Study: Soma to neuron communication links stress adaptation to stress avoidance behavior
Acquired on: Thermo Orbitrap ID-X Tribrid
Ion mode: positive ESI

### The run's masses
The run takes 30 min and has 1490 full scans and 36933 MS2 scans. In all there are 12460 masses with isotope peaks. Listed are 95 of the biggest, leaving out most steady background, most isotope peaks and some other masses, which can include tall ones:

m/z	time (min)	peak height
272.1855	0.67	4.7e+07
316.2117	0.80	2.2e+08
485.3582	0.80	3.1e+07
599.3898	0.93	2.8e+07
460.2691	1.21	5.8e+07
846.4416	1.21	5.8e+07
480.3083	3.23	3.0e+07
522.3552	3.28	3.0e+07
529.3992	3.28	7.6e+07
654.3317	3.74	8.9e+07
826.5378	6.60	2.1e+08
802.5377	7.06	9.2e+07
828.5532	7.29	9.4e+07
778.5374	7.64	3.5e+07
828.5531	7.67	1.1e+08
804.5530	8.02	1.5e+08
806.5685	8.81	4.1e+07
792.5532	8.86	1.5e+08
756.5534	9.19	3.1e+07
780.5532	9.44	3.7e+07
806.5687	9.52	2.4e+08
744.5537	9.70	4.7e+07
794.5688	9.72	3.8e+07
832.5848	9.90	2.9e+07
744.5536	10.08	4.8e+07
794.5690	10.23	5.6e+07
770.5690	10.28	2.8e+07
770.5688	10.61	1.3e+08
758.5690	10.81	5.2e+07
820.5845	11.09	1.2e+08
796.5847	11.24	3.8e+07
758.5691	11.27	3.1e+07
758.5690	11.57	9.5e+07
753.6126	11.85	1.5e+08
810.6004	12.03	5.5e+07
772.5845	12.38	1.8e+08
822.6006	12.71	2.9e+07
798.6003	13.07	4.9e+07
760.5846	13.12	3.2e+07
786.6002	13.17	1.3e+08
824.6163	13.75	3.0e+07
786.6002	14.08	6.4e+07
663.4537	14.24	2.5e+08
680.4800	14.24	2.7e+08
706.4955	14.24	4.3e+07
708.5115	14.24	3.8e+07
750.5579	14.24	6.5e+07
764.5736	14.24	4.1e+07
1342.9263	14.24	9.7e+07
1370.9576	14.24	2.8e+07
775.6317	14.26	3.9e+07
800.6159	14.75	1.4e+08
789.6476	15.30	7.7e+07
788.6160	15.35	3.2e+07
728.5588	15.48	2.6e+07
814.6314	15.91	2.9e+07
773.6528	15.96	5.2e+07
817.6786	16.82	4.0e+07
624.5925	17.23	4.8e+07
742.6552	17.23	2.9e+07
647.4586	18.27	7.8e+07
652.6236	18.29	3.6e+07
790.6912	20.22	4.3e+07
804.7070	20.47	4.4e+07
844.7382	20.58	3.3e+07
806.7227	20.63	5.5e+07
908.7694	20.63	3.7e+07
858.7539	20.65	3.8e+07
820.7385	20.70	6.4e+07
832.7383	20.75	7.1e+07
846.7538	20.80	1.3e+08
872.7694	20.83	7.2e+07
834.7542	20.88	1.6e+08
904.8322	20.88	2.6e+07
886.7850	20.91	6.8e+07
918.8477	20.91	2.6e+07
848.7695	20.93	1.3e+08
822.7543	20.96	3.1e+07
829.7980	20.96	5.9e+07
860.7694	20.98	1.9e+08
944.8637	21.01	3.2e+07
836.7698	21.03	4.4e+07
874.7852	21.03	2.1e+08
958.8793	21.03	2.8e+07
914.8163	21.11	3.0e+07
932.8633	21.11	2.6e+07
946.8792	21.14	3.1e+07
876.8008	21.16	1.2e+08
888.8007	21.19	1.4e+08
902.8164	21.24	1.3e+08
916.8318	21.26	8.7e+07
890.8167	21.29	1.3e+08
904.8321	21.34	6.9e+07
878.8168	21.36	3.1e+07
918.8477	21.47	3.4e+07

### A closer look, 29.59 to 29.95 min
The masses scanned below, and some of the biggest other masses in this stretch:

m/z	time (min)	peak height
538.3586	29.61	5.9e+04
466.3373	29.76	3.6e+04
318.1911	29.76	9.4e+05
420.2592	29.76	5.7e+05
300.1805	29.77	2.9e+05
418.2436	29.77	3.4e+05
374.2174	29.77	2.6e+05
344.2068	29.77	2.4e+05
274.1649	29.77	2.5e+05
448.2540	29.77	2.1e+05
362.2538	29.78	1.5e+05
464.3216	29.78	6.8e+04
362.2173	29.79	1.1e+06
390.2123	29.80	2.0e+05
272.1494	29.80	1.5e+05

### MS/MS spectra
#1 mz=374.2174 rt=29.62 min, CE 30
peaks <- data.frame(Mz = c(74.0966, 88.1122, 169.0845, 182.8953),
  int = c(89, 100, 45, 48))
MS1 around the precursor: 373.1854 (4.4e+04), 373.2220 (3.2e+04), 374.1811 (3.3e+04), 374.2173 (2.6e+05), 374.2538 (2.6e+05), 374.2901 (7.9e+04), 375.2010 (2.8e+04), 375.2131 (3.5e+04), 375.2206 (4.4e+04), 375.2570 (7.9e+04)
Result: Tentative composition C18H32NO7+. This scan alone may not settle the call. (p = 0.71) The spectrum may be mixed.
Peaks: 88.1122 = C5H14N+; 74.0966 = C4H12N+

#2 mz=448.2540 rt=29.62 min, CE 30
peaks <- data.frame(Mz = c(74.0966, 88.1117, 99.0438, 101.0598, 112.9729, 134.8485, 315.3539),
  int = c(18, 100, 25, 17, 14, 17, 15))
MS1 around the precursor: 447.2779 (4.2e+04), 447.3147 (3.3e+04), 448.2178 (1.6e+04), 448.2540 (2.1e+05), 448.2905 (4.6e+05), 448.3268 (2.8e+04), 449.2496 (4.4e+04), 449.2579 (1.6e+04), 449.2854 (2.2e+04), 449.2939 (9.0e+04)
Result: Small ions: 101.0598 C5H9O2+, 99.0438 C5H7O2+, 88.1117 C5H14N+, 74.0966 C4H12N+. The spectrum may be mixed.

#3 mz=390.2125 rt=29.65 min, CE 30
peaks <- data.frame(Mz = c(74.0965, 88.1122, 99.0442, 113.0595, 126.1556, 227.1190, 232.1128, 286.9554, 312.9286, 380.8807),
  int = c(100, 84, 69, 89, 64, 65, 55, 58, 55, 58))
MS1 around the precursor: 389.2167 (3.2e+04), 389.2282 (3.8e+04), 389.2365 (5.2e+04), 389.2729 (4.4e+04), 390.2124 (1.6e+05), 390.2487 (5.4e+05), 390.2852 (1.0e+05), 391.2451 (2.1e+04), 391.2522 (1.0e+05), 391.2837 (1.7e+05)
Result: Tentative composition C18H32NO8+. This scan alone may not settle the call. Some main peaks are unassigned, so the spectrum may be mixed. The spectrum may be mixed.

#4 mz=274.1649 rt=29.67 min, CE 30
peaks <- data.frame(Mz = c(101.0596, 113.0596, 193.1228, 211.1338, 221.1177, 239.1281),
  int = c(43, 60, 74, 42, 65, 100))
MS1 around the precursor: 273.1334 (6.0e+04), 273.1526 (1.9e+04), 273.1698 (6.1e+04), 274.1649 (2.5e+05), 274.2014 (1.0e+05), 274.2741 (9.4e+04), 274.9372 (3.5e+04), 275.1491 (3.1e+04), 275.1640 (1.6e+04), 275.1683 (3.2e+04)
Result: Ion C13H24NO5+, likely [M+NH4]+ of C13H20O5; structure open. (p = 0.93).
Peaks: 239.1281 = C13H19O4+ (loss of H2O + NH3); 221.1177 = C13H17O3+ (loss of 2 H2O + NH3); 193.1228 = C12H17O2+; 113.0596 = C6H9O2+ (loss of C7H15NO3); 101.0596 = C5H9O2+ (loss of C8H15NO3)
Structure candidates for C13H20O5 [M+NH4]+, most likely first: CC1CC(C)(C2OC(=O)C(C)C(O)C2C)OC1=O 0.19; CC(=O)C1(C)CC2(O)CC(C)(C(C)=O)OC2(C)O1 0.08; not listed 0.73

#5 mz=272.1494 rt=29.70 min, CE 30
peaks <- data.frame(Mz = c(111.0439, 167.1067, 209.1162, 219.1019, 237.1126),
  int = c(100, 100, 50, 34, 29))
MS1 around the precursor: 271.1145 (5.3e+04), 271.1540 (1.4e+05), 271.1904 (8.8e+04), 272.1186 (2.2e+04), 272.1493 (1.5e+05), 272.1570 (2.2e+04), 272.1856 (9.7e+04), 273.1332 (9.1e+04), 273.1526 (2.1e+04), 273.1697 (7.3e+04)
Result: The ion is C13H22NO5+. (p = 0.98).
Peaks: 237.1126 = C13H17O4+ (loss of H2O + NH3); 219.1019 = C13H15O3+ (loss of 2 H2O + NH3); 209.1162 = C12H17O3+ (loss of CH5NO2); 167.1067 = C10H15O2+ (loss of C3H7NO3); 111.0439 = C6H7O2+ (loss of C7H15NO3)

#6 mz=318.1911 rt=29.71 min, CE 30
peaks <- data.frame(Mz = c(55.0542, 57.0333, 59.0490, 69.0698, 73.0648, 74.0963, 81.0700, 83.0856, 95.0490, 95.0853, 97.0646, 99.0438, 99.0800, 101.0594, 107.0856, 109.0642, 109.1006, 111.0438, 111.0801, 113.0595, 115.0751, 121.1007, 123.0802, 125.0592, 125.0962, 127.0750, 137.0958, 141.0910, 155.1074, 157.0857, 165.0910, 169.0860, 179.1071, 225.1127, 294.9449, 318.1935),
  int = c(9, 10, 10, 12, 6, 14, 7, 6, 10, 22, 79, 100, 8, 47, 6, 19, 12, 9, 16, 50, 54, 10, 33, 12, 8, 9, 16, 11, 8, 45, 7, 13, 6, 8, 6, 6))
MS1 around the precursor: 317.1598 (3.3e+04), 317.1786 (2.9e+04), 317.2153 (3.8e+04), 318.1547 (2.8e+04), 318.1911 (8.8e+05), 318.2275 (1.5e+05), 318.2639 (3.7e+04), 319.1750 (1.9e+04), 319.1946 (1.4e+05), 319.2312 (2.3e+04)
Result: The ion is C15H28NO6+. (p = 0.98).
Peaks: 318.1935 = C15H28NO6+ precursor; 225.1127 = C12H17O4+; 169.0860 = C9H13O3+ (loss of C6H15NO3); 165.0910 = C10H13O2+; 157.0857 = C8H13O3+ (loss of C7H15NO3); 155.1074 = C9H15O2+ (loss of C6H13NO4); 141.0910 = C8H13O2+ (loss of C7H15NO4); 137.0958 = C9H13O+ (loss of C6H15NO5); 127.0750 = C7H11O2+ (loss of C8H17NO4); 125.0962 = C8H13O+ (loss of C7H15NO5); 125.0592 = C7H9O2+ (loss of C8H19NO4); 123.0802 = C8H11O+ (loss of C7H17NO5); 121.1007 = C9H13+ (loss of C6H15NO6); 115.0751 = C6H11O2+; 113.0595 = C6H9O2+; 111.0801 = C7H11O+; 111.0438 = C6H7O2+; 109.1006 = C8H13+; 109.0642 = C7H9O+; 107.0856 = C8H11+; 101.0594 = C5H9O2+; 99.0800 = C6H11O+; 99.0438 = C5H7O2+; 97.0646 = C6H9O+; 95.0853 = C7H11+; 95.0490 = C6H7O+; 83.0856 = C6H11+; 81.0700 = C6H9+; 73.0648 = C4H9O+; 69.0698 = C5H9+; 59.0490 = C3H7O+; 57.0333 = C3H5O+; 55.0542 = C4H7+

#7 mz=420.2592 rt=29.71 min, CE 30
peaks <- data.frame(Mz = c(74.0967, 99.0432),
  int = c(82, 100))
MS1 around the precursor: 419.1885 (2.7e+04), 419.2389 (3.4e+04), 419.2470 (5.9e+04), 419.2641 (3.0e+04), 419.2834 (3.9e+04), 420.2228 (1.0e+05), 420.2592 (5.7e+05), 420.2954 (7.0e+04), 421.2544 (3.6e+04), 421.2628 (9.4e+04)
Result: Tentative composition C20H38NO8+. This scan alone may not settle the call. (p = 0.78).
Peaks: 99.0432 = C5H7O2+; 74.0967 = C4H12N+

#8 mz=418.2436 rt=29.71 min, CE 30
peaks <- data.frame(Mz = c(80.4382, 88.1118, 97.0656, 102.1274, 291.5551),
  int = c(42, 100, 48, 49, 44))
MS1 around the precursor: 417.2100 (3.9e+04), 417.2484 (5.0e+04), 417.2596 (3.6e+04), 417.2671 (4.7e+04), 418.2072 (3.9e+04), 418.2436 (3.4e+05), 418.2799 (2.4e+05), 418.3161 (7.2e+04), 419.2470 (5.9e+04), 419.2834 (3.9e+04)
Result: Tentative composition C20H36NO8+. This scan alone may not settle the call. (p = 0.83) The spectrum may be mixed.
Peaks: 102.1274 = C6H16N+; 97.0656 = C6H9O+; 88.1118 = C5H14N+

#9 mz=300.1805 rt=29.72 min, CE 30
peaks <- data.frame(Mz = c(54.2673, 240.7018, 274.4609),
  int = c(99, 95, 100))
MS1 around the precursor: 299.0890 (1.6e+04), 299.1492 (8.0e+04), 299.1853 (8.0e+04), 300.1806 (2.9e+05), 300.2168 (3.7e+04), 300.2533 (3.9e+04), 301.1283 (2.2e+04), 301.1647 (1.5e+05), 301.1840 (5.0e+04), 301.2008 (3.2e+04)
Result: Tentative composition C15H26NO5+. This scan alone may not settle the call. Some main peaks are unassigned, so the spectrum may be mixed.

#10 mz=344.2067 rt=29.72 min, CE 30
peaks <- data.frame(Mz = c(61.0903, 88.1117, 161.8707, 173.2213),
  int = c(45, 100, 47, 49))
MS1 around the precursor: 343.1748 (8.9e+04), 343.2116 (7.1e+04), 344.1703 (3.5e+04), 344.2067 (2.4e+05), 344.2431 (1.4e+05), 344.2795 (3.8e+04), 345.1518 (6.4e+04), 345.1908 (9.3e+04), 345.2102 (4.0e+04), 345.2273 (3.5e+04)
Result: Tentative composition C17H30NO6+. This scan alone may not settle the call. Some main peaks are unassigned, so the spectrum may be mixed. The spectrum may be mixed.

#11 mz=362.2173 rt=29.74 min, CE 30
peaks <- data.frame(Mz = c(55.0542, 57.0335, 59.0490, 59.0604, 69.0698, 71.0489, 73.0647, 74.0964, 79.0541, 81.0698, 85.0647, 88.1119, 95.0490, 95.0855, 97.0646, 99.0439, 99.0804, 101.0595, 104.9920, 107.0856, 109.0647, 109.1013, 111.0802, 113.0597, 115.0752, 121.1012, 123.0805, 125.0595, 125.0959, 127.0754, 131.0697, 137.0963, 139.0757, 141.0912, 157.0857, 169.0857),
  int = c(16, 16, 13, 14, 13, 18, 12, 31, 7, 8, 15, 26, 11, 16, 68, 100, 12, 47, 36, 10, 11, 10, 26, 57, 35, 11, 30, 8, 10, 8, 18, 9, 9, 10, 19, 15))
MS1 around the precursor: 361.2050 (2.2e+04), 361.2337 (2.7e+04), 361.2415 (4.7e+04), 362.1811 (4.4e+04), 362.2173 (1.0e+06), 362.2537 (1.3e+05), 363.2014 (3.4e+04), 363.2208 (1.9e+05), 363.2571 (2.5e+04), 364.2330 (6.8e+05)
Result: The ion is C17H32NO7+. (p = 0.98).
Peaks: 169.0857 = C9H13O3+ (loss of C8H19NO4); 157.0857 = C8H13O3+; 141.0912 = C8H13O2+; 139.0757 = C8H11O2+; 137.0963 = C9H13O+; 131.0697 = C6H11O3+; 127.0754 = C7H11O2+; 125.0959 = C8H13O+; 125.0595 = C7H9O2+; 123.0805 = C8H11O+; 121.1012 = C9H13+; 115.0752 = C6H11O2+; 113.0597 = C6H9O2+; 111.0802 = C7H11O+; 109.1013 = C8H13+; 109.0647 = C7H9O+; 107.0856 = C8H11+; 101.0595 = C5H9O2+; 99.0804 = C6H11O+; 99.0439 = C5H7O2+; 97.0646 = C6H9O+; 95.0855 = C7H11+; 95.0490 = C6H7O+; 85.0647 = C5H9O+; 81.0698 = C6H9+; 79.0541 = C6H7+; 73.0647 = C4H9O+; 71.0489 = C4H7O+; 69.0698 = C5H9+; 59.0490 = C3H7O+; 57.0335 = C3H5O+; 55.0542 = C4H7+

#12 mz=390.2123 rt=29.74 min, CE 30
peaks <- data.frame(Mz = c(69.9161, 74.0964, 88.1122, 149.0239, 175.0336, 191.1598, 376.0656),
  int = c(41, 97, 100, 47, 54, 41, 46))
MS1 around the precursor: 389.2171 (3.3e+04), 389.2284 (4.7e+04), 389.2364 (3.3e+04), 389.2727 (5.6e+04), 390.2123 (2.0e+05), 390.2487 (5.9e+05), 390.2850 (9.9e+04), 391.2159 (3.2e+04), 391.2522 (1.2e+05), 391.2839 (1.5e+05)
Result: Tentative composition C18H32NO8+. This scan alone may not settle the call. (p = 0.83) The spectrum may be mixed.
Peaks: 149.0239 = C8H5O3+; 88.1122 = C5H14N+; 74.0964 = C4H12N+

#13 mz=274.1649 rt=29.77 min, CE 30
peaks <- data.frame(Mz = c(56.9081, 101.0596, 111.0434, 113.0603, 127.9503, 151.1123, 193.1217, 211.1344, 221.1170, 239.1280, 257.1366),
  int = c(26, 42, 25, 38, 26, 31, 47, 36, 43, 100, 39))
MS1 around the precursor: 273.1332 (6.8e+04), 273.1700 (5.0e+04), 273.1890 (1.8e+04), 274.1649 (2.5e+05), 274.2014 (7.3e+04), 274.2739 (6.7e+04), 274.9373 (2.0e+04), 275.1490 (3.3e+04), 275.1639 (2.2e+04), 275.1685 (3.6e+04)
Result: Ion C13H24NO5+, likely [M+NH4]+ of C13H20O5; structure open. (p = 0.94).
Peaks: 239.1280 = C13H19O4+ (loss of H2O + NH3); 221.1170 = C13H17O3+ (loss of 2 H2O + NH3); 193.1217 = C12H17O2+; 151.1123 = C10H15O+ (loss of C3H9NO4); 113.0603 = C6H9O2+ (loss of C7H15NO3); 111.0434 = C6H7O2+ (loss of C7H17NO3); 101.0596 = C5H9O2+ (loss of C8H15NO3)
Structure candidates for C13H20O5 [M+NH4]+, most likely first: CC1CC(C)(C2OC(=O)C(C)C(O)C2C)OC1=O 0.19; CC(=O)C1(C)CC2(O)CC(C)(C(C)=O)OC2(C)O1 0.08; not listed 0.73

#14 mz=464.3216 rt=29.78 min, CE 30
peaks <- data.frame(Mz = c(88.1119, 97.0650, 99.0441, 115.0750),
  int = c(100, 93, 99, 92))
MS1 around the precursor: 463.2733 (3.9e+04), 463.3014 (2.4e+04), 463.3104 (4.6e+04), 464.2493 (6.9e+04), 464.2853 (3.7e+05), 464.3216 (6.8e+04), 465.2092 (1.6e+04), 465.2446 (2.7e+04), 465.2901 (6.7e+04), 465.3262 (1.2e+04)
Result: Tentative composition C23H46NO8+. This ion alone may not settle the call. (p = 0.64) The spectrum may be mixed.
Peaks: 115.0750 = C6H11O2+; 99.0441 = C5H7O2+; 97.0650 = C6H9O+; 88.1119 = C5H14N+

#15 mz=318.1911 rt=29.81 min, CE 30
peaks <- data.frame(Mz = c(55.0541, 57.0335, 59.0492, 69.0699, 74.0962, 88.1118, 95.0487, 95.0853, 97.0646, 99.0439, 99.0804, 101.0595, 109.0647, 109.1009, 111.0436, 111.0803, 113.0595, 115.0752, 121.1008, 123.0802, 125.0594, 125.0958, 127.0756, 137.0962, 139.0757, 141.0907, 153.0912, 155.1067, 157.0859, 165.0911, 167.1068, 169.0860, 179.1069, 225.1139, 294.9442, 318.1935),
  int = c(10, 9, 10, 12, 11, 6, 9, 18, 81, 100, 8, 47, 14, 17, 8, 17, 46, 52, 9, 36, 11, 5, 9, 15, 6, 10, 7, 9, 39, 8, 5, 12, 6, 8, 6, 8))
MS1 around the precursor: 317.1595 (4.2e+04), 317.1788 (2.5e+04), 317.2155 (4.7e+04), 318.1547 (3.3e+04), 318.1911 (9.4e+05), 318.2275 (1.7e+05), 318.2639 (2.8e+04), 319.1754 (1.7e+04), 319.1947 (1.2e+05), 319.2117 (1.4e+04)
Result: The ion is C15H28NO6+. (p = 0.94).
Peaks: 318.1935 = C15H28NO6+ precursor; 169.0860 = C9H13O3+ (loss of C6H15NO3); 167.1068 = C10H15O2+ (loss of C5H13NO4); 165.0911 = C10H13O2+; 157.0859 = C8H13O3+ (loss of C7H15NO3); 155.1067 = C9H15O2+ (loss of C6H13NO4); 153.0912 = C9H13O2+ (loss of C6H15NO4); 141.0907 = C8H13O2+ (loss of C7H15NO4); 139.0757 = C8H11O2+ (loss of C7H17NO4); 137.0962 = C9H13O+ (loss of C6H15NO5); 127.0756 = C7H11O2+ (loss of C8H17NO4); 125.0958 = C8H13O+ (loss of C7H15NO5); 125.0594 = C7H9O2+ (loss of C8H19NO4); 123.0802 = C8H11O+ (loss of C7H17NO5); 121.1008 = C9H13+ (loss of C6H15NO6); 115.0752 = C6H11O2+; 113.0595 = C6H9O2+; 111.0803 = C7H11O+; 111.0436 = C6H7O2+; 109.1009 = C8H13+; 109.0647 = C7H9O+; 101.0595 = C5H9O2+; 99.0804 = C6H11O+; 99.0439 = C5H7O2+; 97.0646 = C6H9O+; 95.0853 = C7H11+; 95.0487 = C6H7O+; 69.0699 = C5H9+; 59.0492 = C3H7O+; 57.0335 = C3H5O+; 55.0541 = C4H7+

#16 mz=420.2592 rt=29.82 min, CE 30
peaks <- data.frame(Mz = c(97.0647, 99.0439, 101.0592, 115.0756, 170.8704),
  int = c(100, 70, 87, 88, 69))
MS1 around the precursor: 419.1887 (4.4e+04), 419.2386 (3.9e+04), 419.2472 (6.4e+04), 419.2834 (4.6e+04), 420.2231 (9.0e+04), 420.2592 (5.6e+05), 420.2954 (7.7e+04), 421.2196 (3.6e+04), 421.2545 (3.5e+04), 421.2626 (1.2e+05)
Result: The ion is C20H38NO8+. (p = 0.94).
Peaks: 115.0756 = C6H11O2+; 101.0592 = C5H9O2+; 99.0439 = C5H7O2+; 97.0647 = C6H9O+

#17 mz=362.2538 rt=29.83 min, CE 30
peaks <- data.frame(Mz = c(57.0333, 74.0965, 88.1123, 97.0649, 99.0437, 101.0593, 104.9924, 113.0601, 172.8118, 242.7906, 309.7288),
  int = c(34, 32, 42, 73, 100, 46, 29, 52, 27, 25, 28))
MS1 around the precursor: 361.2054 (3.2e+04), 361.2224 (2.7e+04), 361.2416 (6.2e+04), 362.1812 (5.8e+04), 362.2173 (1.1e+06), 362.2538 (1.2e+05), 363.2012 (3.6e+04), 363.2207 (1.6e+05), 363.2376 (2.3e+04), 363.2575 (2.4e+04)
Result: The ion is C18H36NO6+. (p = 0.92).
Peaks: 113.0601 = C6H9O2+; 101.0593 = C5H9O2+; 99.0437 = C5H7O2+; 97.0649 = C6H9O+; 88.1123 = C5H14N+; 74.0965 = C4H12N+; 57.0333 = C3H5O+

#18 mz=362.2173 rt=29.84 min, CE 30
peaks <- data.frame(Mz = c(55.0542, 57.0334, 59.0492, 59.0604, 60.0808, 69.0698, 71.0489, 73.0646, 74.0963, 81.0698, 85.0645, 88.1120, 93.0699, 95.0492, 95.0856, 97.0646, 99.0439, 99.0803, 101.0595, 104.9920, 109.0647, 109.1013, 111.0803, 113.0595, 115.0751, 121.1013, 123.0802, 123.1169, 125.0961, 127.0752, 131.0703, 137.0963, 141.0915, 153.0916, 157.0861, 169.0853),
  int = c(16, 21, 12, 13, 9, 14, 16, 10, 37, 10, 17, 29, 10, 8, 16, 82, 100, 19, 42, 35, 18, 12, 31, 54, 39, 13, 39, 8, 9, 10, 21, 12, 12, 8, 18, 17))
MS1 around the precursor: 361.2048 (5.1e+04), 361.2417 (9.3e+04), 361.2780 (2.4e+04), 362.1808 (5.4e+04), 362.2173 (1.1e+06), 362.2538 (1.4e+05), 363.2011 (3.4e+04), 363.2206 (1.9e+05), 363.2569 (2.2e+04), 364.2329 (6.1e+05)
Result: The ion is C17H32NO7+. (p = 0.98).
Peaks: 169.0853 = C9H13O3+ (loss of C8H19NO4); 157.0861 = C8H13O3+; 153.0916 = C9H13O2+; 141.0915 = C8H13O2+; 137.0963 = C9H13O+; 131.0703 = C6H11O3+; 127.0752 = C7H11O2+; 125.0961 = C8H13O+; 123.1169 = C9H15+; 123.0802 = C8H11O+; 121.1013 = C9H13+; 115.0751 = C6H11O2+; 113.0595 = C6H9O2+; 111.0803 = C7H11O+; 109.1013 = C8H13+; 109.0647 = C7H9O+; 101.0595 = C5H9O2+; 99.0803 = C6H11O+; 99.0439 = C5H7O2+; 97.0646 = C6H9O+; 95.0856 = C7H11+; 95.0492 = C6H7O+; 93.0699 = C7H9+; 85.0645 = C5H9O+; 81.0698 = C6H9+; 73.0646 = C4H9O+; 71.0489 = C4H7O+; 69.0698 = C5H9+; 59.0492 = C3H7O+; 57.0334 = C3H5O+; 55.0542 = C4H7+

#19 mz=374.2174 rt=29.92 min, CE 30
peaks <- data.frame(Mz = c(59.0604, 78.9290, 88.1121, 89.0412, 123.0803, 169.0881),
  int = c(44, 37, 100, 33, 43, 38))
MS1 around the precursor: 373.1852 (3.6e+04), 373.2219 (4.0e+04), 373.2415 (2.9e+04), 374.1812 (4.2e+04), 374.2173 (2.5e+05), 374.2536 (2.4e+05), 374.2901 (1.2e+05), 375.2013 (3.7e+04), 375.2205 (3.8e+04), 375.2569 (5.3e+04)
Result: Tentative composition C18H32NO7+. This scan alone may not settle the call. (p = 0.82) The spectrum may be mixed.
Peaks: 169.0881 = C12H11N+•; 123.0803 = C8H11O+; 88.1121 = C5H14N+

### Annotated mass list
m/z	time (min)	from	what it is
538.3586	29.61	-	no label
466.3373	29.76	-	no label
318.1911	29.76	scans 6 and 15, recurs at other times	C15H28NO6+ (perhaps background, or a peak's tail)
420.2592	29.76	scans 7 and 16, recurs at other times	tentatively C20H38NO8+ (perhaps background, or a peak's tail)
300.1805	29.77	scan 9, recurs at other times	tentatively C15H26NO5+ (the spectrum may be mixed) (perhaps background, or a peak's tail)
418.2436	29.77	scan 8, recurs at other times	tentatively C20H36NO8+ (the spectrum may be mixed) (perhaps background, or a peak's tail)
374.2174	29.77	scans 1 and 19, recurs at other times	tentatively C18H32NO7+ (the spectrum may be mixed) (perhaps background, or a peak's tail)
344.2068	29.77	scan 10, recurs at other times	tentatively C17H30NO6+ (the spectrum may be mixed) (perhaps background, or a peak's tail)
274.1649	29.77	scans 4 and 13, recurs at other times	probably C13H20O5 [M+NH4]+ (perhaps background, or a peak's tail)
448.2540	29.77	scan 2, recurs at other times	no label (perhaps background, or a peak's tail)
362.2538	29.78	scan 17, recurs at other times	C18H36NO6+ (perhaps background, or a peak's tail)
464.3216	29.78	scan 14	tentatively C23H46NO8+ (the spectrum may be mixed)
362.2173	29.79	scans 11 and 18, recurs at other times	C17H32NO7+ (perhaps background, or a peak's tail)
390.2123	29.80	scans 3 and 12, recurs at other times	tentatively C18H32NO8+ (the spectrum may be mixed) (perhaps background, or a peak's tail)
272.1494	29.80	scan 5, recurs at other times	C13H22NO5+ (perhaps background, or a peak's tail)